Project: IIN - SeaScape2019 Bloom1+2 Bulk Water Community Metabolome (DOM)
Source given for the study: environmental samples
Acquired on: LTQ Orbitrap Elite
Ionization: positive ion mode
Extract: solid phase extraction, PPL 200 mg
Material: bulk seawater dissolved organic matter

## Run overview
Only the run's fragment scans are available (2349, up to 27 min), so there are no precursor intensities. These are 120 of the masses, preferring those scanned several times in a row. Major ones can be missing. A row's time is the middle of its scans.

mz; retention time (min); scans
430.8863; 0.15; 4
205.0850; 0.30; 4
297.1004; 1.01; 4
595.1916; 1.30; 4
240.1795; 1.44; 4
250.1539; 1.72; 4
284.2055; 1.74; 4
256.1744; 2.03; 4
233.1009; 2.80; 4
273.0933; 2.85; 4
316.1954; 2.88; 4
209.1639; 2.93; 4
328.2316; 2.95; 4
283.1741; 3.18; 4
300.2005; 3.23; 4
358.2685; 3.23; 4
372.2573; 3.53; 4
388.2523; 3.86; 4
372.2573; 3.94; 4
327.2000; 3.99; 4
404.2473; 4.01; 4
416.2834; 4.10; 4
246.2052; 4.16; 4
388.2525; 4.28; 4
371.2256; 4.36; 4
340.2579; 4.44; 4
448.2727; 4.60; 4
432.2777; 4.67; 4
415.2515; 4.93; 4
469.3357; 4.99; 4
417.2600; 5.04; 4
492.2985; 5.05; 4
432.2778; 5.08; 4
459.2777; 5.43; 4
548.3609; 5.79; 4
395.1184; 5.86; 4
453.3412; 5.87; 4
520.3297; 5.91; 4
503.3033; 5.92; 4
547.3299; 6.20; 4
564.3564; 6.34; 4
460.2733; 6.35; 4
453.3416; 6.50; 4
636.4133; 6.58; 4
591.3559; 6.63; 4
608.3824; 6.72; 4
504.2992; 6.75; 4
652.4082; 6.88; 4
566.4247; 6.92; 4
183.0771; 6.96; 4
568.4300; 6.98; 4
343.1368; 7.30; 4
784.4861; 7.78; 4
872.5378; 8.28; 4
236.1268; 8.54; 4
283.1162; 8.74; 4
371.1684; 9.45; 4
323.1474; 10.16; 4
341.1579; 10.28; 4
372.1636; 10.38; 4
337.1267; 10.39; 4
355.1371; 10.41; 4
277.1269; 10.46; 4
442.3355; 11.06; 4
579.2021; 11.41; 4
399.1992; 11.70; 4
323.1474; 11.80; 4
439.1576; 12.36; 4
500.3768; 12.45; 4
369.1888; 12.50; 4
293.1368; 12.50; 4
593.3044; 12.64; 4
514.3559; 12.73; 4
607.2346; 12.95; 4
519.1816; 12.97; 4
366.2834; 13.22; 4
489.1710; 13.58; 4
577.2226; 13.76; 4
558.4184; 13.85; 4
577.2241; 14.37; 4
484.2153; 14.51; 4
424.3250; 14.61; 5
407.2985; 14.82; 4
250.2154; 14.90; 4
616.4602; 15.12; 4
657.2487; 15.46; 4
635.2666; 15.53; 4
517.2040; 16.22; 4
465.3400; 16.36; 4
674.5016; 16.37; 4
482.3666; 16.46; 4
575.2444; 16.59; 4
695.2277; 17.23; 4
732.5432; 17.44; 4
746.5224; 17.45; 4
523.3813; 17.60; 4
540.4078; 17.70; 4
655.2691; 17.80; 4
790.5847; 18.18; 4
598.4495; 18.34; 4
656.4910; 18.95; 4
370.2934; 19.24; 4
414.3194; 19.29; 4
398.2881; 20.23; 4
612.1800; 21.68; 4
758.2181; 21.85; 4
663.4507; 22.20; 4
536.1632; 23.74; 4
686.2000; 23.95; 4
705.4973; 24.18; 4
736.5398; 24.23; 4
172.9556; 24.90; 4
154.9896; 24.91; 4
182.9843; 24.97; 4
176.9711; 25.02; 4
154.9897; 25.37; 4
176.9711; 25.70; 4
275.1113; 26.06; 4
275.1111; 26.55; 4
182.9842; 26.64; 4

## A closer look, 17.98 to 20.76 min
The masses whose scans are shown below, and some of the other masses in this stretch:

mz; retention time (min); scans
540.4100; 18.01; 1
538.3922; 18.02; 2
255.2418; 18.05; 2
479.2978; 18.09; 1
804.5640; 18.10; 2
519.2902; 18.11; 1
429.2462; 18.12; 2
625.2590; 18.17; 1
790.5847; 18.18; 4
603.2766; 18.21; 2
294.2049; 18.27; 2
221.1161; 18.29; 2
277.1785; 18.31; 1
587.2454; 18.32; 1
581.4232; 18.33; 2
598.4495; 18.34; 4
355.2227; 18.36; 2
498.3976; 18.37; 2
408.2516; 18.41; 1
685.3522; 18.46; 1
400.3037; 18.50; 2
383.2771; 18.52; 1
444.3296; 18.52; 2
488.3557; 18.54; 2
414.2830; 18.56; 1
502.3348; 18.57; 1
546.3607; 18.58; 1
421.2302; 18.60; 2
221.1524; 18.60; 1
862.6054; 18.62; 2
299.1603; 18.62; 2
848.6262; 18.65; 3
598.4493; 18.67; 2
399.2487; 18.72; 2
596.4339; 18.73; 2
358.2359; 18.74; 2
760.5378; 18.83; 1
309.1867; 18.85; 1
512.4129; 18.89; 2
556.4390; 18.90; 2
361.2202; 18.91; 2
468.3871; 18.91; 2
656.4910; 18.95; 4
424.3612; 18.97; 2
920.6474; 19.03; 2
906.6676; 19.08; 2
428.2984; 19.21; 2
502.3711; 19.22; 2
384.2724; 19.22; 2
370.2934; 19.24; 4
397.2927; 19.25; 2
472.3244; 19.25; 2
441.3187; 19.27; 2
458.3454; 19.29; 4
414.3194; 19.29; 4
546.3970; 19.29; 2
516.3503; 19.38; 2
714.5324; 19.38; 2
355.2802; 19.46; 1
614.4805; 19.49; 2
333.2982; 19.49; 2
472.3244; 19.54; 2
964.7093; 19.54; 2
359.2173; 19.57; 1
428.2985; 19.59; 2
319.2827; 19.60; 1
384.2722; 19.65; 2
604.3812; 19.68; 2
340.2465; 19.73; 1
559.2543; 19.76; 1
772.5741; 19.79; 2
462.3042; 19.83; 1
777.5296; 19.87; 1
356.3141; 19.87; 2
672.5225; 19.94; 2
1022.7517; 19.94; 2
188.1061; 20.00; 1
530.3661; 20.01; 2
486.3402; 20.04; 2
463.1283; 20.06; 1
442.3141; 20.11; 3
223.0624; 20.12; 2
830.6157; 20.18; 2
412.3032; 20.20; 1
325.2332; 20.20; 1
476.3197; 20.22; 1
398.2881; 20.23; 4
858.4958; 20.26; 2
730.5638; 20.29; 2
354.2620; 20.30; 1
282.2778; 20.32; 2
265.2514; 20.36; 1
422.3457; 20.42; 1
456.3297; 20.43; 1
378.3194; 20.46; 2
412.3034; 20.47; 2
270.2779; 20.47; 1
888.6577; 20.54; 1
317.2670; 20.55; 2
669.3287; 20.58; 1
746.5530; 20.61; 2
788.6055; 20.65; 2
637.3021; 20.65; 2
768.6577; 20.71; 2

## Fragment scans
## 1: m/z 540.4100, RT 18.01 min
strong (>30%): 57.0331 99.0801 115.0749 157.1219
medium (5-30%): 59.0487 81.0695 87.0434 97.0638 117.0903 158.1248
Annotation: Ion C27H58NO9+, likely [M+NH4]+ of C27H54O9; structure open. (p = 0.87).
Fragment ions: m/z 57.0331 C3H5O+ | m/z 59.0487 C3H7O+ | m/z 81.0695 C6H9+ | m/z 87.0434 C4H7O2+ | m/z 97.0638 C6H9O+ | m/z 99.0801 C6H11O+ | m/z 115.0749 C6H11O2+ | m/z 117.0903 C6H13O2+ | m/z 157.1219 C9H17O2+
Candidates for C27H54O9 [M+NH4]+, with the chance of each: 19% C=CCOCC(C)OCC(C)OCC(C)OCC(C)OCC(C)OCC(C)OCC(C)OCC(C)O (in silico) | 3% C=CCOC(C)COC(C)COC(C)COC(C)COC(C)COC(C)COC(C)COC(C)CO (in silico) | 78% not listed

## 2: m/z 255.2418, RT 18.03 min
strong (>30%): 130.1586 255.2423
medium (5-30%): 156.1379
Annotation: Ion C15H31N2O+, likely [M+H]+ of C15H30N2O; structure open. (p = 0.99). Class: Organic carbonic acids and derivatives.
Fragment ions: m/z 130.1586 C8H20N+ (loss of C7H11NO) | m/z 156.1379 C9H18NO+ (loss of C6H13N) | m/z 255.2423 C15H31N2O+ precursor
Candidates for C15H30N2O [M+H]+, with the chance of each: 32% 1,1-dibutyl-3-cyclohexylurea, CCCCN(CCCC)C(=O)NC1CCCCC1 | 17% 3-cyclohexyl-1,1-bis(2-methylpropyl)urea, CC(C)CN(CC(C)C)C(=O)NC1CCCCC1 | 51% not listed

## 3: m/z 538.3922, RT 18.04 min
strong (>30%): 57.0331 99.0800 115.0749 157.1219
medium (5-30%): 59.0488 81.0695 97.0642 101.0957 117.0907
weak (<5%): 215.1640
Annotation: Ion C27H56NO9+, likely [M+NH4]+ of C27H52O9; structure open. (p = 0.93). Class: Organooxygen compounds.
Fragment ions: m/z 57.0331 C3H5O+ | m/z 59.0488 C3H7O+ | m/z 81.0695 C6H9+ | m/z 97.0642 C6H9O+ | m/z 99.0800 C6H11O+ | m/z 101.0957 C6H13O+ | m/z 115.0749 C6H11O2+ | m/z 117.0907 C6H13O2+ | m/z 157.1219 C9H17O2+

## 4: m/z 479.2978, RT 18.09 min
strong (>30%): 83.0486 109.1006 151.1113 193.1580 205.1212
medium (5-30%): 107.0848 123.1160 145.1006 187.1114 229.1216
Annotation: The ion is C27H43O7+. (p = 1.00).
Fragment ions: m/z 83.0486 C5H7O+ | m/z 107.0848 C8H11+ | m/z 109.1006 C8H13+ | m/z 123.1160 C9H15+ | m/z 145.1006 C11H13+ | m/z 151.1113 C10H15O+ | m/z 187.1114 C13H15O+ | m/z 193.1580 C13H21O+ | m/z 205.1212 C13H17O2+ | m/z 229.1216 C15H17O2+

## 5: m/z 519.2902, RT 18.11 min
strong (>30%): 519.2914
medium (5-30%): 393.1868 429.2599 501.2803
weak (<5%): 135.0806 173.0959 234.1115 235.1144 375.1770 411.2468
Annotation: Ion C27H44NaO8+, likely [M+Na]+ of C27H44O8; structure open. (p = 0.97).
Fragment ions: m/z 135.0806 C9H11O+ | m/z 173.0959 C12H13O+ | m/z 375.1770 C19H28NaO6+ (loss of C8H16O2) | m/z 393.1868 C19H30NaO7+ (loss of C8H14O) | m/z 429.2599 C24H38NaO5+ (loss of C3H6O3) | m/z 501.2803 C27H42NaO7+ (loss of H2O) | m/z 519.2914 C27H44NaO8+ precursor

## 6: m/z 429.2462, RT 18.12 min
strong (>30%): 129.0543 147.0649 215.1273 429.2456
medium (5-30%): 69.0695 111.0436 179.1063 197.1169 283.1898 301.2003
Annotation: The ion is C22H37O8+. (p = 0.99).
Fragment ions: m/z 69.0695 C5H9+ | m/z 111.0436 C6H7O2+ | m/z 129.0543 C6H9O3+ | m/z 147.0649 C6H11O4+ | m/z 179.1063 C11H15O2+ | m/z 197.1169 C11H17O3+ | m/z 215.1273 C11H19O4+ | m/z 283.1898 C16H27O4+ (loss of C6H10O4) | m/z 301.2003 C16H29O5+ (loss of C6H8O3) | m/z 429.2456 C22H37O8+ precursor

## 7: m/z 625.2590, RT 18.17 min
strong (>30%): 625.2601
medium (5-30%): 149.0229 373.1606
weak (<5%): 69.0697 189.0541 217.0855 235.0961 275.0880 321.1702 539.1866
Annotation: Ion C32H42NaO11+, likely [M+Na]+ of C32H42O11; structure open. (p = 0.94).
Fragment ions: m/z 69.0697 C5H9+ | m/z 149.0229 C8H5O3+ | m/z 189.0541 C11H9O3+ | m/z 217.0855 C13H13O3+ | m/z 235.0961 C13H15O4+ | m/z 275.0880 C13H16NaO5+ | m/z 373.1606 C19H26NaO6+ | m/z 539.1866 C27H32NaO10+ (loss of C5H10O) | m/z 625.2601 C32H42NaO11+ precursor

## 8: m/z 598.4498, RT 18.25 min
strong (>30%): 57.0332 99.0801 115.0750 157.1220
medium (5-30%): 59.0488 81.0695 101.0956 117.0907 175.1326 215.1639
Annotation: Ion C30H64NO10+, likely [M+NH4]+ of C30H60O10; structure open. (p = 0.94). Class: Organooxygen compounds.
Fragment ions: m/z 57.0332 C3H5O+ | m/z 59.0488 C3H7O+ | m/z 81.0695 C6H9+ | m/z 99.0801 C6H11O+ | m/z 101.0956 C6H13O+ | m/z 115.0750 C6H11O2+ | m/z 117.0907 C6H13O2+ | m/z 157.1220 C9H17O2+ | m/z 175.1326 C9H19O3+ | m/z 215.1639 C12H23O3+
Candidates for C30H60O10 [M+NH4]+, with the chance of each: 18% C=CCOCC(C)OCC(C)OCC(C)OCC(C)OCC(C)OCC(C)OCC(C)OCC(C)OCC(C)O (in silico) | 5% C=CCOC(C)COC(C)COC(C)COC(C)COC(C)COC(C)COC(C)COC(C)COC(C)CO (in silico) | 77% not listed

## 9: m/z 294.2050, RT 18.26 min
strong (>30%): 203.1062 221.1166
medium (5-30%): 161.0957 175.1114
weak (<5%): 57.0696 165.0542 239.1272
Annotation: The ion is C17H28NO3+. (p = 1.00). Class: Benzene and substituted derivatives.
Fragment ions: m/z 161.0957 C11H13O+ (loss of C6H15NO2) | m/z 165.0542 C9H9O3+ (loss of C8H19N) | m/z 175.1114 C12H15O+ (loss of C5H13NO2) | m/z 221.1166 C13H17O3+ (loss of C4H11N)

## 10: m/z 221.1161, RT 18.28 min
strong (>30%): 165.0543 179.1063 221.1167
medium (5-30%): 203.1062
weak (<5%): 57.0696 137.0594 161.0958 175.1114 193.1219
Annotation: The ion is C13H17O3+. (p = 1.00).
Fragment ions: m/z 161.0958 C11H13O+ (loss of C2H4O2) | m/z 165.0543 C9H9O3+ (loss of C4H8) | m/z 179.1063 C11H15O2+ (loss of C2H2O) | m/z 193.1219 C12H17O2+ (loss of CO) | m/z 203.1062 C13H15O2+ (loss of H2O) | m/z 221.1167 C13H17O3+ precursor

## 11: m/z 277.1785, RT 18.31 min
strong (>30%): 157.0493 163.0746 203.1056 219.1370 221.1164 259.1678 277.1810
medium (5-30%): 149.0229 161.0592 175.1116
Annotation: The ion is C17H25O3+. (p = 1.00).
Fragment ions: m/z 149.0229 C8H5O3+ (loss of C9H20) | m/z 161.0592 C10H9O2+ (loss of C7H16O) | m/z 163.0746 C10H11O2+ (loss of C7H14O) | m/z 175.1116 C12H15O+ (loss of C5H10O2) | m/z 203.1056 C13H15O2+ (loss of C4H10O) | m/z 219.1370 C14H19O2+ (loss of C3H6O) | m/z 221.1164 C13H17O3+ (loss of C4H8) | m/z 259.1678 C17H23O2+ (loss of H2O) | m/z 277.1810 C17H25O3+ precursor

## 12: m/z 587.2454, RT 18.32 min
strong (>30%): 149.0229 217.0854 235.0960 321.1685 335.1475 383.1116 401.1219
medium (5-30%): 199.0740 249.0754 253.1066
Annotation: Tentative composition C31H39O11+. (p = 0.82).
Fragment ions: m/z 149.0229 C8H5O3+ | m/z 199.0740 C13H11O2+ | m/z 217.0854 C13H13O3+ | m/z 235.0960 C13H15O4+ | m/z 249.0754 C13H13O5+ | m/z 253.1066 C13H17O5+ | m/z 321.1685 C18H25O5+ | m/z 335.1475 C18H23O6+ | m/z 383.1116 C21H19O7+ | m/z 401.1219 C21H21O8+ (loss of C10H18O3)

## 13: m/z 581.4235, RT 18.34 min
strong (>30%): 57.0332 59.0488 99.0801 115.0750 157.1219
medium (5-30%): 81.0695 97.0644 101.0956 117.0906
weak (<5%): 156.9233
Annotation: Elutes with scan 8, and together they fit one molecule, C30H60O10, as [M+NH4]+ there and [M+H]+ here. So this ion is probably C30H61O10+.
Fragment ions: m/z 57.0332 C3H5O+ | m/z 59.0488 C3H7O+ | m/z 81.0695 C6H9+ | m/z 97.0644 C6H9O+ | m/z 99.0801 C6H11O+ | m/z 101.0956 C6H13O+ | m/z 115.0750 C6H11O2+ | m/z 117.0906 C6H13O2+ | m/z 157.1219 C9H17O2+

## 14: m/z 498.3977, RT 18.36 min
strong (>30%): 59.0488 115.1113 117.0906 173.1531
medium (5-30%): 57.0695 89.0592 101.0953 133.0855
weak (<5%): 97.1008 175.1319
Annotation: Ion C25H56NO8+, likely [M+NH4]+ of C25H52O8; structure open. (p = 0.95). Class: Organooxygen compounds.
Fragment ions: m/z 57.0695 C4H9+ | m/z 59.0488 C3H7O+ | m/z 89.0592 C4H9O2+ | m/z 97.1008 C7H13+ | m/z 101.0953 C6H13O+ | m/z 115.1113 C7H15O+ | m/z 117.0906 C6H13O2+ | m/z 133.0855 C6H13O3+ | m/z 173.1531 C10H21O2+
Candidates for C25H52O8 [M+NH4]+, with the chance of each: 36% CCCCOCC(C)OCC(C)OCC(C)OCC(C)OCC(C)OCC(C)OCC(C)O | 7% CCCCOC(C)COC(C)COC(C)COC(C)COC(C)COC(C)COC(C)CO | 5% CCC(C)OCC(C)OCC(C)OCC(C)OCC(C)OCC(C)OCC(C)OCC(C)O | 4% CC(C)COC(C)COC(C)COC(C)COC(C)COC(C)COC(C)COC(C)CO | 48% not listed

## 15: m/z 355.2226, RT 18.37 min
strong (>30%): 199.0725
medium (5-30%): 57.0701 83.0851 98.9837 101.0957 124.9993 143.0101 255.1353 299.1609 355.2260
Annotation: Ion C16H36O6P+, likely [M+H]+ of C16H35O6P; structure open. (p = 0.99). Class: Organic phosphoric acids and derivatives.
Fragment ions: m/z 57.0701 C4H9+ | m/z 83.0851 C6H11+ | m/z 98.9837 H4O4P+ | m/z 101.0957 C6H13O+ | m/z 124.9993 C2H6O4P+ | m/z 143.0101 C2H8O5P+ | m/z 199.0725 C6H16O5P+ (loss of C10H20O) | m/z 255.1353 C10H24O5P+ (loss of C6H12O) | m/z 299.1609 C12H28O6P+ (loss of C4H8) | m/z 355.2260 C16H36O6P+ precursor
Candidates for C16H35O6P [M+H]+, with the chance of each: 22% CCCCOCCOP(=O)(OCCCC)OCCOCCCC (in silico) | 78% not listed

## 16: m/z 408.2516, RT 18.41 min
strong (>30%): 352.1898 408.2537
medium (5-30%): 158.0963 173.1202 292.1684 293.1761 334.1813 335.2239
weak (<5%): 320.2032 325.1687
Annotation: Ion C26H34NO3+, likely [M+H]+ of C26H33NO3; structure open. (p = 0.85).
Fragment ions: m/z 158.0963 C11H12N+ | m/z 292.1684 C20H22NO+ (loss of C6H12O2) | m/z 293.1761 C20H23NO+• | m/z 335.2239 C23H29NO+• | m/z 352.1898 C22H26NO3+ (loss of C4H8) | m/z 408.2537 C26H34NO3+ precursor

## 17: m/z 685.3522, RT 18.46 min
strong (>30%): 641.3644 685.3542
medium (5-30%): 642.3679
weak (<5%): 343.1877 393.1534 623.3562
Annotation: Ion C36H54NaO11+, likely [M+Na]+ of C36H54O11; structure open. (p = 0.94).
Fragment ions: m/z 343.1877 C19H28NaO4+ | m/z 641.3644 C35H54NaO9+ (loss of CO2) | m/z 685.3542 C36H54NaO11+ precursor

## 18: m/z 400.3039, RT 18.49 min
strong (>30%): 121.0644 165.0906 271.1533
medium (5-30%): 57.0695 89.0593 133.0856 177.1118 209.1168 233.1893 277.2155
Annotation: [M+NH4]+ of C22H38O5, probably Triton X-45(n=4), CC(C)(C)CC(C)(C)c1ccc(OCCOCCOCCOCCO)cc1. (p = 0.79). Class: Benzene and substituted derivatives.
Fragment ions: m/z 57.0695 C4H9+ (*C(C)(C)C) | m/z 121.0644 C8H9O+ | m/z 165.0906 C10H13O2+ | m/z 209.1168 C12H17O3+ | m/z 271.1533 C14H23O5+ (*c1ccc(OCCOCCOCCOCCO)cc1)
Candidates for C22H38O5 [M+NH4]+, with the chance of each: 79% Triton X-45(n=4), CC(C)(C)CC(C)(C)c1ccc(OCCOCCOCCOCCO)cc1 | 21% not listed

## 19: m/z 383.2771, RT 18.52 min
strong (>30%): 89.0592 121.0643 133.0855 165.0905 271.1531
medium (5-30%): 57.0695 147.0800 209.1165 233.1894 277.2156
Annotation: Elutes with scan 18, and the two masses fit one molecule, C22H38O5, as [M+NH4]+ there and [M+H]+ here. So this ion is probably C22H39O5+.
Fragment ions: m/z 57.0695 C4H9+ | m/z 121.0643 C8H9O+ | m/z 147.0800 C10H11O+ | m/z 165.0905 C10H13O2+ | m/z 209.1165 C12H17O3+ (loss of C10H22O2) | m/z 233.1894 C16H25O+ (loss of C6H14O4) | m/z 271.1531 C14H23O5+ (loss of C8H16) | m/z 277.2156 C18H29O2+ (loss of C4H10O3)

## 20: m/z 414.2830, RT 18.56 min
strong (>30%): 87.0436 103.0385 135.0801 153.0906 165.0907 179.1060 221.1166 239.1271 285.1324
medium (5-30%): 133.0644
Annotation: The ion is C22H40NO6+. (p = 0.93).
Fragment ions: m/z 87.0436 C4H7O2+ | m/z 103.0385 C4H7O3+ | m/z 133.0644 C9H9O+ | m/z 135.0801 C9H11O+ | m/z 153.0906 C9H13O2+ | m/z 165.0907 C10H13O2+ | m/z 179.1060 C11H15O2+ | m/z 221.1166 C13H17O3+ | m/z 239.1271 C13H19O4+ (loss of C9H21NO2) | m/z 285.1324 C14H21O6+ (loss of C8H19N)

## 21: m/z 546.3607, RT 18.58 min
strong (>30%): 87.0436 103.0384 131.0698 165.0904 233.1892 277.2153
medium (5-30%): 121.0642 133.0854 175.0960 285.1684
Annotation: Ion C28H52NO9+, likely [M+NH4]+ of C28H48O9; structure open. (p = 0.98). Class: Benzene and substituted derivatives.
Fragment ions: m/z 87.0436 C4H7O2+ | m/z 103.0384 C4H7O3+ | m/z 121.0642 C8H9O+ | m/z 131.0698 C6H11O3+ | m/z 133.0854 C6H13O3+ | m/z 165.0904 C10H13O2+ | m/z 175.0960 C8H15O4+ | m/z 233.1892 C16H25O+ | m/z 277.2153 C18H29O2+ | m/z 285.1684 C15H25O5+
Candidates for C28H48O9 [M+NH4]+, with the chance of each: 22% CC(C)(C)CC(C)(C)c1ccc(OCCOCCOCCOCCOCCOCCOCC(=O)O)cc1 (in silico) | 6% CCCCCCCCc1ccc(OCCOCCOCCOCCOCCOCCOCC(=O)O)cc1 | 72% not listed

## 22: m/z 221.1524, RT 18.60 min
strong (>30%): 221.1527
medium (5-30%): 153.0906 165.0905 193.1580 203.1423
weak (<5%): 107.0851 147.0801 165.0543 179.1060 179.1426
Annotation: The ion is C14H21O2+. (p = 1.00).
Fragment ions: m/z 107.0851 C8H11+ (loss of C6H10O2) | m/z 147.0801 C10H11O+ (loss of C4H10O) | m/z 153.0906 C9H13O2+ (loss of C5H8) | m/z 165.0905 C10H13O2+ (loss of C4H8) | m/z 179.1060 C11H15O2+ (loss of C3H6) | m/z 179.1426 C12H19O+ (loss of C2H2O) | m/z 193.1580 C13H21O+ (loss of CO) | m/z 203.1423 C14H19O+ (loss of H2O) | m/z 221.1527 C14H21O2+ precursor

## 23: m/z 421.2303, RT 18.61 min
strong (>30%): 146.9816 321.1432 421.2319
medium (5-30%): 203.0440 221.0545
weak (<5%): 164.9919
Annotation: Ion C18H39NaO7P+, likely [M+Na]+ of C18H39O7P; structure open. (p = 1.00). Class: Organic phosphoric acids and derivatives.
Fragment ions: m/z 146.9816 C2H5NaO4P+ | m/z 203.0440 C6H13NaO4P+ | m/z 221.0545 C6H15NaO5P+ | m/z 321.1432 C12H27NaO6P+ (loss of C6H12O) | m/z 421.2319 C18H39NaO7P+ precursor
Candidates for C18H39O7P [M+Na]+, with the chance of each: 17% Tri(butoxyethyl)phosphate, CCCCOCCOP(=O)(OCCOCCCC)OCCOCCCC | 83% not listed

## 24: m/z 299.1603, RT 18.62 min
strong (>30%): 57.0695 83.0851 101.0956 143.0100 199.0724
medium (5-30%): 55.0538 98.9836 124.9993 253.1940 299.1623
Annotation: Level 2: Bis(2-butoxyethyl) hydrogen phosphate | C12H27O6P | [M+H]+ | CCCCOCCOP(=O)(O)OCCOCCCC.
Fragment ions: m/z 55.0538 C4H7+ | m/z 57.0695 C4H9+ (*CCCC) | m/z 83.0851 C6H11+ | m/z 98.9836 H4O4P+ | m/z 101.0956 C6H13O+ (*CCOCCCC) | m/z 143.0100 C2H8O5P+ (loss of C10H20O) | m/z 199.0724 C6H16O5P+ (*OP(=O)(O)OCCOCCCC) | m/z 299.1623 C12H28O6P+ precursor

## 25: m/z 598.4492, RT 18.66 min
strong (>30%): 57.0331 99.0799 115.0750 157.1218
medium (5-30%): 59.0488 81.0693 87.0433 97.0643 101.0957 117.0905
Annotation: Ion C30H64NO10+, likely [M+NH4]+ of C30H60O10; structure open. (p = 0.93). Class: Organooxygen compounds.
Fragment ions: m/z 57.0331 C3H5O+ | m/z 59.0488 C3H7O+ | m/z 81.0693 C6H9+ | m/z 87.0433 C4H7O2+ | m/z 97.0643 C6H9O+ | m/z 99.0799 C6H11O+ | m/z 101.0957 C6H13O+ | m/z 115.0750 C6H11O2+ | m/z 117.0905 C6H13O2+ | m/z 157.1218 C9H17O2+
Candidates for C30H60O10 [M+NH4]+, with the chance of each: 18% C=CCOCC(C)OCC(C)OCC(C)OCC(C)OCC(C)OCC(C)OCC(C)OCC(C)OCC(C)O (in silico) | 5% C=CCOC(C)COC(C)COC(C)COC(C)COC(C)COC(C)COC(C)COC(C)COC(C)CO (in silico) | 77% not listed

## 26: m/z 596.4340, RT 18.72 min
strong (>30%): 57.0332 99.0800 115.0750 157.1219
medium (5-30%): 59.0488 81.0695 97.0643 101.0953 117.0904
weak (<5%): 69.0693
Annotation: Ion C30H62NO10+, likely [M+NH4]+ of C30H58O10; structure open. (p = 0.97). Class: Organooxygen compounds.
Fragment ions: m/z 57.0332 C3H5O+ | m/z 59.0488 C3H7O+ | m/z 69.0693 C5H9+ | m/z 81.0695 C6H9+ | m/z 97.0643 C6H9O+ | m/z 99.0800 C6H11O+ | m/z 101.0953 C6H13O+ | m/z 115.0750 C6H11O2+ | m/z 117.0904 C6H13O2+ | m/z 157.1219 C9H17O2+
Candidates for C30H58O10 [M+NH4]+, with the chance of each: 18% C=CCOCC(C)OCC(C)OCC(C)OCC(C)OCC(C)OCC(C)OCC(C)OCC(C)OCC1CO1 (in silico) | 82% not listed

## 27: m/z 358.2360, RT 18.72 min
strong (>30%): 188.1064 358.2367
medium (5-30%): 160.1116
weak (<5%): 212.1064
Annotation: Ion C22H32NO3+, likely [M+H]+ of C22H31NO3; structure open. (p = 0.71).
Fragment ions: m/z 160.1116 C11H14N+ (loss of C11H18O3) | m/z 188.1064 C12H14NO+ (loss of C10H18O2) | m/z 212.1064 C14H14NO+ (loss of C8H18O2) | m/z 358.2367 C22H32NO3+ precursor
Candidates for C22H31NO3 [M+H]+, with the chance of each: 23% CC=Cc1cc2c(cn1)C(=O)C(C)(O)C(CC(=O)CCCCCCC)C2 | 19% CC(=O)Nc1cc2c(cc1C(C)C)CCC1C(C)(C(=O)O)CCCC21C | 58% not listed

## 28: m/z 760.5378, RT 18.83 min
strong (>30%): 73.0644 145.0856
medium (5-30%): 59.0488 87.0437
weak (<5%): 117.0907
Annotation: Low-mass fragments fit 145.0856 C7H13O3+, 87.0437 C4H7O2+, 73.0644 C4H9O+, 59.0488 C3H7O+.

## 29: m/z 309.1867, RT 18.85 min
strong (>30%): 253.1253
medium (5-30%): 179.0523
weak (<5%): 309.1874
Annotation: Tentative composition C18H29O2S+. (p = 0.68).
Fragment ions: m/z 179.0523 C10H11OS+ (loss of C8H18O) | m/z 253.1253 C14H21O2S+ (loss of C4H8) | m/z 309.1874 C18H29O2S+ precursor

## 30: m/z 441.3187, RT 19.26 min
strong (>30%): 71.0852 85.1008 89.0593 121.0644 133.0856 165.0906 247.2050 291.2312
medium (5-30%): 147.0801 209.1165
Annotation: Tentatively CCCCCCCCCc1ccc(OCCOCCOCCOCCOCCO)cc1 or a related isomer (C25H44O6, [M+H]+). (p = 0.52).
Fragment ions: m/z 71.0852 C5H11+ | m/z 85.1008 C6H13+ | m/z 121.0644 C8H9O+ | m/z 147.0801 C10H11O+ | m/z 165.0906 C10H13O2+ | m/z 209.1165 C12H17O3+ | m/z 247.2050 C17H27O+ (loss of C8H18O5) | m/z 291.2312 C19H31O2+ (loss of C6H14O4)
Candidates for C25H44O6 [M+H]+, with the chance of each: 28% CCCCCCCCCc1ccc(OCCOCCOCCOCCOCCO)cc1 | 14% CCCCCCC(C)(C)c1ccc(OCCOCCOCCOCCOCCO)cc1 | 58% not listed

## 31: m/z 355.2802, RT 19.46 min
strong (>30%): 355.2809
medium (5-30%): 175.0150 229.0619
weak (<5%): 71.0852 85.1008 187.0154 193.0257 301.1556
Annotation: The ion is C19H40NaO4+. Another ion of the same compound would help confirm this.

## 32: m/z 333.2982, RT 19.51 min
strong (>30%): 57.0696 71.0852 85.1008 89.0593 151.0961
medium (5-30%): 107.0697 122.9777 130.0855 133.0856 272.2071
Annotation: Tentatively 2-[2-(2-tridecoxyethoxy)ethoxy]ethanol, CCCCCCCCCCCCCOCCOCCOCCO or a related isomer (C19H40O4, [M+H]+). (p = 0.62). Class: Organooxygen compounds.
Fragment ions: m/z 57.0696 C4H9+ | m/z 71.0852 C5H11+ | m/z 85.1008 C6H13+ | m/z 107.0697 C4H11O3+ | m/z 151.0961 C6H15O4+ (loss of C13H26)

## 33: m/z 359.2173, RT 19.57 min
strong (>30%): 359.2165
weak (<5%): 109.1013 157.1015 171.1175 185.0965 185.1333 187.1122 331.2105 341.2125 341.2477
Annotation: Tentative composition C20H32NaO4+.

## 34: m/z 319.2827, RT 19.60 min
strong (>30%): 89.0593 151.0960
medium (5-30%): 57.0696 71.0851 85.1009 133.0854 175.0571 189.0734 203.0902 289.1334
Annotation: Tentatively Triethylene Glycol Monododecyl Ether, CCCCCCCCCCCCOCCOCCOCCO or a related isomer (C18H38O4, [M+H]+). (p = 0.56).
Fragment ions: m/z 57.0696 C4H9+ | m/z 71.0851 C5H11+ | m/z 85.1009 C6H13+ | m/z 151.0960 C6H15O4+ (loss of C12H24)

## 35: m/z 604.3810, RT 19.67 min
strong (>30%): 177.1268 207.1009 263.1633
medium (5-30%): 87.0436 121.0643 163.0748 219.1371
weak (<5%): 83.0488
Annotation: [M+NH4]+ of C34H50O8, probably Cc1cc(CCC(=O)OCCOCCOCCOC(=O)CCc2cc(C)c(O)c(C(C)(C)C)c2)cc(C(C)(C)C)c1O. (p = 0.84). Class: Benzene and substituted derivatives.
Fragment ions: m/z 87.0436 C4H7O2+ | m/z 121.0643 C8H9O+ | m/z 163.0748 C10H11O2+ | m/z 177.1268 C12H17O+ (*Cc1cc(C)c(O)c(C(C)(C)C)c1) | m/z 207.1009 C12H15O3+ | m/z 219.1371 C14H19O2+ (*C(=O)CCc1cc(C)c(O)c(C(C)(C)C)c1) | m/z 263.1633 C16H23O3+ (*CCOC(=O)CCc1cc(C)c(O)c(C(C)(C)C)c1)
Candidates for C34H50O8 [M+NH4]+, with the chance of each: 84% Cc1cc(CCC(=O)OCCOCCOCCOC(=O)CCc2cc(C)c(O)c(C(C)(C)C)c2)cc(C(C)(C)C)c1O | 16% not listed

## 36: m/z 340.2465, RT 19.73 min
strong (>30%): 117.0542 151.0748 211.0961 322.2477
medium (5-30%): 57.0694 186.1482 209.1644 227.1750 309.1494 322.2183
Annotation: Ion C19H34NO4+, likely [M+NH4]+ of C19H30O4; structure open. (p = 0.91). Class: Benzene and substituted derivatives.
Fragment ions: m/z 57.0694 C4H9+ | m/z 117.0542 C5H9O3+ | m/z 151.0748 C9H11O2+ (loss of C10H23NO2) | m/z 186.1482 C10H20NO2+ (loss of C9H14O2) | m/z 211.0961 C11H15O4+ (loss of C8H19N)
Candidates for C19H30O4 [M+NH4]+, with the chance of each: 7% COC(=O)COCCOc1ccc(C(C)(C)CC(C)(C)C)cc1 (in silico) | 3% methyl 2-[2-[4-(2-methylheptan-2-yl)phenoxy]ethoxy]acetate, CCCCCC(C)(C)c1ccc(OCCOCC(=O)OC)cc1 | 90% not listed

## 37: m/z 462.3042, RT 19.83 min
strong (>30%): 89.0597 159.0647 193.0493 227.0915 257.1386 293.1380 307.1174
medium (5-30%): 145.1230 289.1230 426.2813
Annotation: Low-mass fragments fit 159.0647 C7H11O4+, 89.0597 C4H9O2+.

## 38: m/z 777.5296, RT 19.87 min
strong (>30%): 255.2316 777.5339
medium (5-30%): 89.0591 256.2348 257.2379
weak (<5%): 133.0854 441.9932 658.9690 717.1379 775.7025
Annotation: Tentative composition C39H78NaO13+. Another ion of the same compound would help confirm this. (p = 0.72).
Fragment ions: m/z 89.0591 C4H9O2+ | m/z 133.0854 C6H13O3+ | m/z 255.2316 C16H31O2+ | m/z 777.5339 C39H78NaO13+ precursor

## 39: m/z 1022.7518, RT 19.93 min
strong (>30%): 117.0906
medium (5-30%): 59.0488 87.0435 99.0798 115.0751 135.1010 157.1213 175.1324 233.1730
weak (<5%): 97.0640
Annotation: Tentatively CC(O)COC(C)COC(C)COC(C)COC(C)COC(C)COC(C)COC(C)COC(C)COC(C)COC(C)COC(C)COC(C)COC(C)COC(C)COC(C)COC(C)CO (C51H104O18, [M+NH4]+). (p = 0.57).
Fragment ions: m/z 59.0488 C3H7O+ | m/z 87.0435 C4H7O2+ | m/z 97.0640 C6H9O+ | m/z 99.0798 C6H11O+ | m/z 115.0751 C6H11O2+ | m/z 117.0906 C6H13O2+ | m/z 135.1010 C6H15O3+ | m/z 157.1213 C9H17O2+ | m/z 175.1324 C9H19O3+ | m/z 233.1730 C12H25O4+
Candidates for C51H104O18 [M+NH4]+, with the chance of each: 57% CC(O)COC(C)COC(C)COC(C)COC(C)COC(C)COC(C)COC(C)COC(C)COC(C)COC(C)COC(C)COC(C)COC(C)COC(C)COC(C)COC(C)CO | 43% not listed

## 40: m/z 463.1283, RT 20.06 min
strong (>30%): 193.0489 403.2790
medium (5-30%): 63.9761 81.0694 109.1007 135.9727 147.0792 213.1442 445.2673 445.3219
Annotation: Low-mass fragments fit 109.1007 C8H13+, 81.0694 C6H9+.

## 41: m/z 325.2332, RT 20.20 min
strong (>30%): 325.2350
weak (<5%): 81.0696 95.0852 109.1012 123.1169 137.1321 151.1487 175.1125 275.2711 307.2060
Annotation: Low-mass fragments fit 123.1169 C9H15+, 109.1012 C8H13+, 95.0852 C7H11+, 81.0696 C6H9+.

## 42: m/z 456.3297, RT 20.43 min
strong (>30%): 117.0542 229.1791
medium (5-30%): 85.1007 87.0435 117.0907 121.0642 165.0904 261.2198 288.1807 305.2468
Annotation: Ion C25H46NO6+, likely [M+NH4]+ of C25H42O6; structure open. (p = 0.84).
Fragment ions: m/z 85.1007 C6H13+ | m/z 87.0435 C4H7O2+ | m/z 117.0542 C5H9O3+ | m/z 117.0907 C6H13O2+ | m/z 121.0642 C8H9O+ | m/z 165.0904 C10H13O2+ | m/z 229.1791 C13H25O3+ | m/z 261.2198 C18H29O+ (loss of C7H17NO5) | m/z 288.1807 C14H26NO5+ (loss of C11H20O) | m/z 305.2468 C20H33O2+ (loss of C5H13NO4)

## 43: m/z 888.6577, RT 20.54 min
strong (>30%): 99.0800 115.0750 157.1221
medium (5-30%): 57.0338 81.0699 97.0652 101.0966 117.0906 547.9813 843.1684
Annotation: Low-mass fragments fit 157.1221 C9H17O2+, 117.0906 C6H13O2+, 115.0750 C6H11O2+, 99.0800 C6H11O+, 81.0699 C6H9+, 57.0338 C3H5O+.

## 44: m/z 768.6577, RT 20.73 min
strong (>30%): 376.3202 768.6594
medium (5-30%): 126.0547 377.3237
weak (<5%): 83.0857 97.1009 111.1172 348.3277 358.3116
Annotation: Tentative composition C48H86N3O4+. (p = 0.57).
Fragment ions: m/z 126.0547 C6H8NO2+ | m/z 376.3202 C24H42NO2+ | m/z 768.6594 C48H86N3O4+ precursor

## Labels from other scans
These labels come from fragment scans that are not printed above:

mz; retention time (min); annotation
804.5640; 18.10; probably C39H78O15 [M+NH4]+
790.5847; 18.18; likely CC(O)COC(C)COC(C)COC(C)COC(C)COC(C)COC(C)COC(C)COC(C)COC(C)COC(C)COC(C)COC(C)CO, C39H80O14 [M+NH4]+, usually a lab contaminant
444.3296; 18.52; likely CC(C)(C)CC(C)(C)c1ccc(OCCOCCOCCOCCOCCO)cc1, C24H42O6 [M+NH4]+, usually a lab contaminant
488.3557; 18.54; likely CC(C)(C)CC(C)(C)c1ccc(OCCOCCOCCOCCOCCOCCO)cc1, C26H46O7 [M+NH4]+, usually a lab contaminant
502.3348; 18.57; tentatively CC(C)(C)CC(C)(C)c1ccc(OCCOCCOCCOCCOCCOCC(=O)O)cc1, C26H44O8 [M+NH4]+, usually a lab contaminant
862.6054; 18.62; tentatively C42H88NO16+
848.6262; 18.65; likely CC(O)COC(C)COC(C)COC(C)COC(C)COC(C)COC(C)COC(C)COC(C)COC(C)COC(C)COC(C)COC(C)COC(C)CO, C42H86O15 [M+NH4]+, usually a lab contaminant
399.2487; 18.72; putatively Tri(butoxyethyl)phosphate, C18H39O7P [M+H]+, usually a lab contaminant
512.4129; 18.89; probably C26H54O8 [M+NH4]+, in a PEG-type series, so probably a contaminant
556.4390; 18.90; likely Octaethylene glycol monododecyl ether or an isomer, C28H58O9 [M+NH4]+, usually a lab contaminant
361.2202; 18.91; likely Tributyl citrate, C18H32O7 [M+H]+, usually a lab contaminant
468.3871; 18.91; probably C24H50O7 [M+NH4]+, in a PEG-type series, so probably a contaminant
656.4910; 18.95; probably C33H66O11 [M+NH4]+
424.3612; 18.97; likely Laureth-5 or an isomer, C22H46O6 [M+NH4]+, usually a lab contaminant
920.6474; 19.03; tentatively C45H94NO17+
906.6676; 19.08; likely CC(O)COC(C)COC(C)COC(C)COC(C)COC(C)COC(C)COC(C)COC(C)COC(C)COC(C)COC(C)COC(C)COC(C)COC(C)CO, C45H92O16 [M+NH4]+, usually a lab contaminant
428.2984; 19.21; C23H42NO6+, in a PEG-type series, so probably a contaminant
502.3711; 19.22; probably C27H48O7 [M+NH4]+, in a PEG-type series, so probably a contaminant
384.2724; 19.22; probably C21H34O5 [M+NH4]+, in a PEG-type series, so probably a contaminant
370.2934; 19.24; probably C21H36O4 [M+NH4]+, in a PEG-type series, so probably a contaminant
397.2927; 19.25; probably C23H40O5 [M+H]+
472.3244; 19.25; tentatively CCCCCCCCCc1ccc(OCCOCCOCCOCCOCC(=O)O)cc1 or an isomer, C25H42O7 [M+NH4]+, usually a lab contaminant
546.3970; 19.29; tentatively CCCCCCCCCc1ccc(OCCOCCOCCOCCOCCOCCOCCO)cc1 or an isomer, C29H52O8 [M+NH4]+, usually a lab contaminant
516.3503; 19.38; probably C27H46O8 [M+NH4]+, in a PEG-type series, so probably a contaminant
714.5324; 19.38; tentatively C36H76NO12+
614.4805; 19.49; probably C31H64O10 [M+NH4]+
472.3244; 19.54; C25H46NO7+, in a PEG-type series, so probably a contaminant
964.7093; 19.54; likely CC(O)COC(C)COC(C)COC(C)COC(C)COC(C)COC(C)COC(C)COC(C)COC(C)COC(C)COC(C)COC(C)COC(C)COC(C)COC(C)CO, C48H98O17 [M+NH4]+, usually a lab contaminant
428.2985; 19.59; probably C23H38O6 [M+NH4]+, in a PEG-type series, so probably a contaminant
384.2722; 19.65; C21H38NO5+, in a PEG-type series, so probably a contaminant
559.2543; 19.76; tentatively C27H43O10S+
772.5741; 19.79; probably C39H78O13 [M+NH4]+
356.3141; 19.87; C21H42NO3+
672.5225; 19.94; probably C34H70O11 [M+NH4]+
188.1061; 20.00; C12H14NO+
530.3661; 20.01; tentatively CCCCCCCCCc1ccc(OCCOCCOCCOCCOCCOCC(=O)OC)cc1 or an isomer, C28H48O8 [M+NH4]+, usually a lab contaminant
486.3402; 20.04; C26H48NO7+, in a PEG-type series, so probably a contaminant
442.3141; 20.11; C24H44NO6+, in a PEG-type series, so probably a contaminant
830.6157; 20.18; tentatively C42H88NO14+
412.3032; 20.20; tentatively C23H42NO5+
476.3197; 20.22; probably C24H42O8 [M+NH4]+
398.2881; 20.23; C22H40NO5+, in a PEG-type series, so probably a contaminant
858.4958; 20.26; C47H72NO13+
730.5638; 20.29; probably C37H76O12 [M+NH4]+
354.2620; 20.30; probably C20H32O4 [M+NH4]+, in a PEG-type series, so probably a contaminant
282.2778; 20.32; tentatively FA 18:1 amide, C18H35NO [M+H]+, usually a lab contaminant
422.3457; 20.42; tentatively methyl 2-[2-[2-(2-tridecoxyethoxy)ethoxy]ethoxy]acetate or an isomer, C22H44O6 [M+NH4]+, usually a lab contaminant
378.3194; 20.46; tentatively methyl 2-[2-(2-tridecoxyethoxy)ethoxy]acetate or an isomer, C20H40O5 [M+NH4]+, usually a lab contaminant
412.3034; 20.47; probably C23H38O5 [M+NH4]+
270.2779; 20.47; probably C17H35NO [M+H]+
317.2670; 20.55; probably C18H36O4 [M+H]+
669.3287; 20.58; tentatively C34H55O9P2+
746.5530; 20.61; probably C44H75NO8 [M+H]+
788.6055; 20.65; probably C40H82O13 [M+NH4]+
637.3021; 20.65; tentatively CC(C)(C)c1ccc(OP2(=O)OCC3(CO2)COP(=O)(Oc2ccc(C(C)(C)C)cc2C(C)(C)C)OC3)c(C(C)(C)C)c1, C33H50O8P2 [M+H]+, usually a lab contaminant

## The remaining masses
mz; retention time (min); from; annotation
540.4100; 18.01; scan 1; probably C27H54O9 [M+NH4]+
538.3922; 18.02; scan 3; probably C27H52O9 [M+NH4]+
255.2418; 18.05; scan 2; probably C15H30N2O [M+H]+
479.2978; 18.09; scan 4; C27H43O7+
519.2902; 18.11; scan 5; probably C27H44O8 [M+Na]+
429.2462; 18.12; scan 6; C22H37O8+
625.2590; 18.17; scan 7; probably C32H42O11 [M+Na]+
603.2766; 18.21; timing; probably [M+H]+ of the molecule that gives 625.2590 (C32H42O11)
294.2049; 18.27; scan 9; C17H28NO3+
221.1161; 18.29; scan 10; C13H17O3+
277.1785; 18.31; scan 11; C17H25O3+
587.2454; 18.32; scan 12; tentatively C31H39O11+
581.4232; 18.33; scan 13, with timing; probably [M+H]+ of the molecule that gives 598.4495 (C30H60O10)
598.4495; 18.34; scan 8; probably C30H60O10 [M+NH4]+
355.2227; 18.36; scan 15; probably C16H35O6P [M+H]+
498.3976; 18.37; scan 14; probably C25H52O8 [M+NH4]+
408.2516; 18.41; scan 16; probably C26H33NO3 [M+H]+
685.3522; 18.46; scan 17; probably C36H54O11 [M+Na]+
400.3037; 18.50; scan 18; likely Triton X-45(n=4), C22H38O5 [M+NH4]+, usually a lab contaminant
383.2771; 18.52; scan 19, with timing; probably [M+H]+ of the molecule that gives 400.3037 (likely Triton X-45(n=4)), usually a lab contaminant
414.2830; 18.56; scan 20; C22H40NO6+
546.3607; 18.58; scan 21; probably C28H48O9 [M+NH4]+
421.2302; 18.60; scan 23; probably C18H39O7P [M+Na]+
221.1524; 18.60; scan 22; C14H21O2+
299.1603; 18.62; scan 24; putatively Bis(2-butoxyethyl) hydrogen phosphate, C12H27O6P [M+H]+, usually a lab contaminant
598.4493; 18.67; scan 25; probably C30H60O10 [M+NH4]+
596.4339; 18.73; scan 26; probably C30H58O10 [M+NH4]+
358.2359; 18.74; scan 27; probably C22H31NO3 [M+H]+
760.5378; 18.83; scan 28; no label
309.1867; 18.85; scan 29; tentatively C18H29O2S+
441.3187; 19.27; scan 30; tentatively CCCCCCCCCc1ccc(OCCOCCOCCOCCOCCO)cc1 or an isomer, C25H44O6 [M+H]+, usually a lab contaminant
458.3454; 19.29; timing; probably [M+NH4]+ of the molecule that gives 441.3187 (tentatively CCCCCCCCCc1ccc(OCCOCCOCCOCCOCCO)cc1 or an isomer), usually a lab contaminant
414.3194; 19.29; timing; probably [M+NH4]+ of the molecule that gives 397.2927 (C23H40O5)
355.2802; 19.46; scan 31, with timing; probably [M+Na]+ of the molecule that gives 333.2982 (tentatively 2-[2-(2-tridecoxyethoxy)ethoxy]ethanol or an isomer), usually a lab contaminant
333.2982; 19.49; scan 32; tentatively 2-[2-(2-tridecoxyethoxy)ethoxy]ethanol or an isomer, C19H40O4 [M+H]+, usually a lab contaminant
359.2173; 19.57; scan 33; tentatively C20H32NaO4+
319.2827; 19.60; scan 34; tentatively Triethylene Glycol Monododecyl Ether or an isomer, C18H38O4 [M+H]+, usually a lab contaminant
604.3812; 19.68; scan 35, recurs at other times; likely Cc1cc(CCC(=O)OCCOCCOCCOC(=O)CCc2cc(C)c(O)c(C(C)(C)C)c2)cc(C(C)(C)C)c1O, C34H50O8 [M+NH4]+, usually a lab contaminant (perhaps background, or a peak's tail)
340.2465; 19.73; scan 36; probably C19H30O4 [M+NH4]+, in a PEG-type series, so probably a contaminant
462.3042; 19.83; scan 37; no label
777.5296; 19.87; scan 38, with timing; probably [M+Na]+ of the molecule that gives 772.5741 (C39H78O13)
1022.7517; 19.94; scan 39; tentatively CC(O)COC(C)COC(C)COC(C)COC(C)COC(C)COC(C)COC(C)COC(C)COC(C)COC(C)COC(C)COC(C)COC(C)COC(C)COC(C)COC(C)CO, C51H104O18 [M+NH4]+, usually a lab contaminant
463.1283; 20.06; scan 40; no label
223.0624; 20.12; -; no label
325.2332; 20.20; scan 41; no label
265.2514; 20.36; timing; probably [M+H-NH3]+ of the molecule that gives 282.2778 (tentatively FA 18:1 amide), usually a lab contaminant
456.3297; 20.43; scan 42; probably C25H42O6 [M+NH4]+
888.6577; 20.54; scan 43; no label
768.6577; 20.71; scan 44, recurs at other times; tentatively C48H86N3O4+ (perhaps background, or a peak's tail)

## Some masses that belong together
- At 18.17 min, 2 masses probably come from one molecule, C32H42O11: 625.2590 [M+Na]+ and 603.2766 [M+H]+.
- At 18.34 min, 2 masses probably come from one molecule, C30H60O10: 598.4495 [M+NH4]+ and 581.4232 [M+H]+.
- At 18.50 min, 2 masses probably come from one molecule, likely Triton X-45(n=4) (C22H38O5), usually a lab contaminant: 400.3037 [M+NH4]+ and 383.2771 [M+H]+.
- At 19.25 min, 2 masses probably come from one molecule, C23H40O5: 397.2927 [M+H]+ and 414.3194 [M+NH4]+.
- At 19.27 min, 2 masses probably come from one molecule, tentatively CCCCCCCCCc1ccc(OCCOCCOCCOCCOCCO)cc1 or an isomer (C25H44O6), usually a lab contaminant: 441.3187 [M+H]+ and 458.3454 [M+NH4]+.
- At 19.49 min, 2 masses probably come from one molecule, tentatively 2-[2-(2-tridecoxyethoxy)ethoxy]ethanol or an isomer (C19H40O4), usually a lab contaminant: 333.2982 [M+H]+ and 355.2802 [M+Na]+.
- At 19.79 min, 2 masses probably come from one molecule, C39H78O13: 772.5741 [M+NH4]+ and 777.5296 [M+Na]+.
- At 20.32 min, 2 masses probably come from one molecule, tentatively FA 18:1 amide (C18H35NO), usually a lab contaminant: 282.2778 [M+H]+ and 265.2514 [M+H-NH3]+.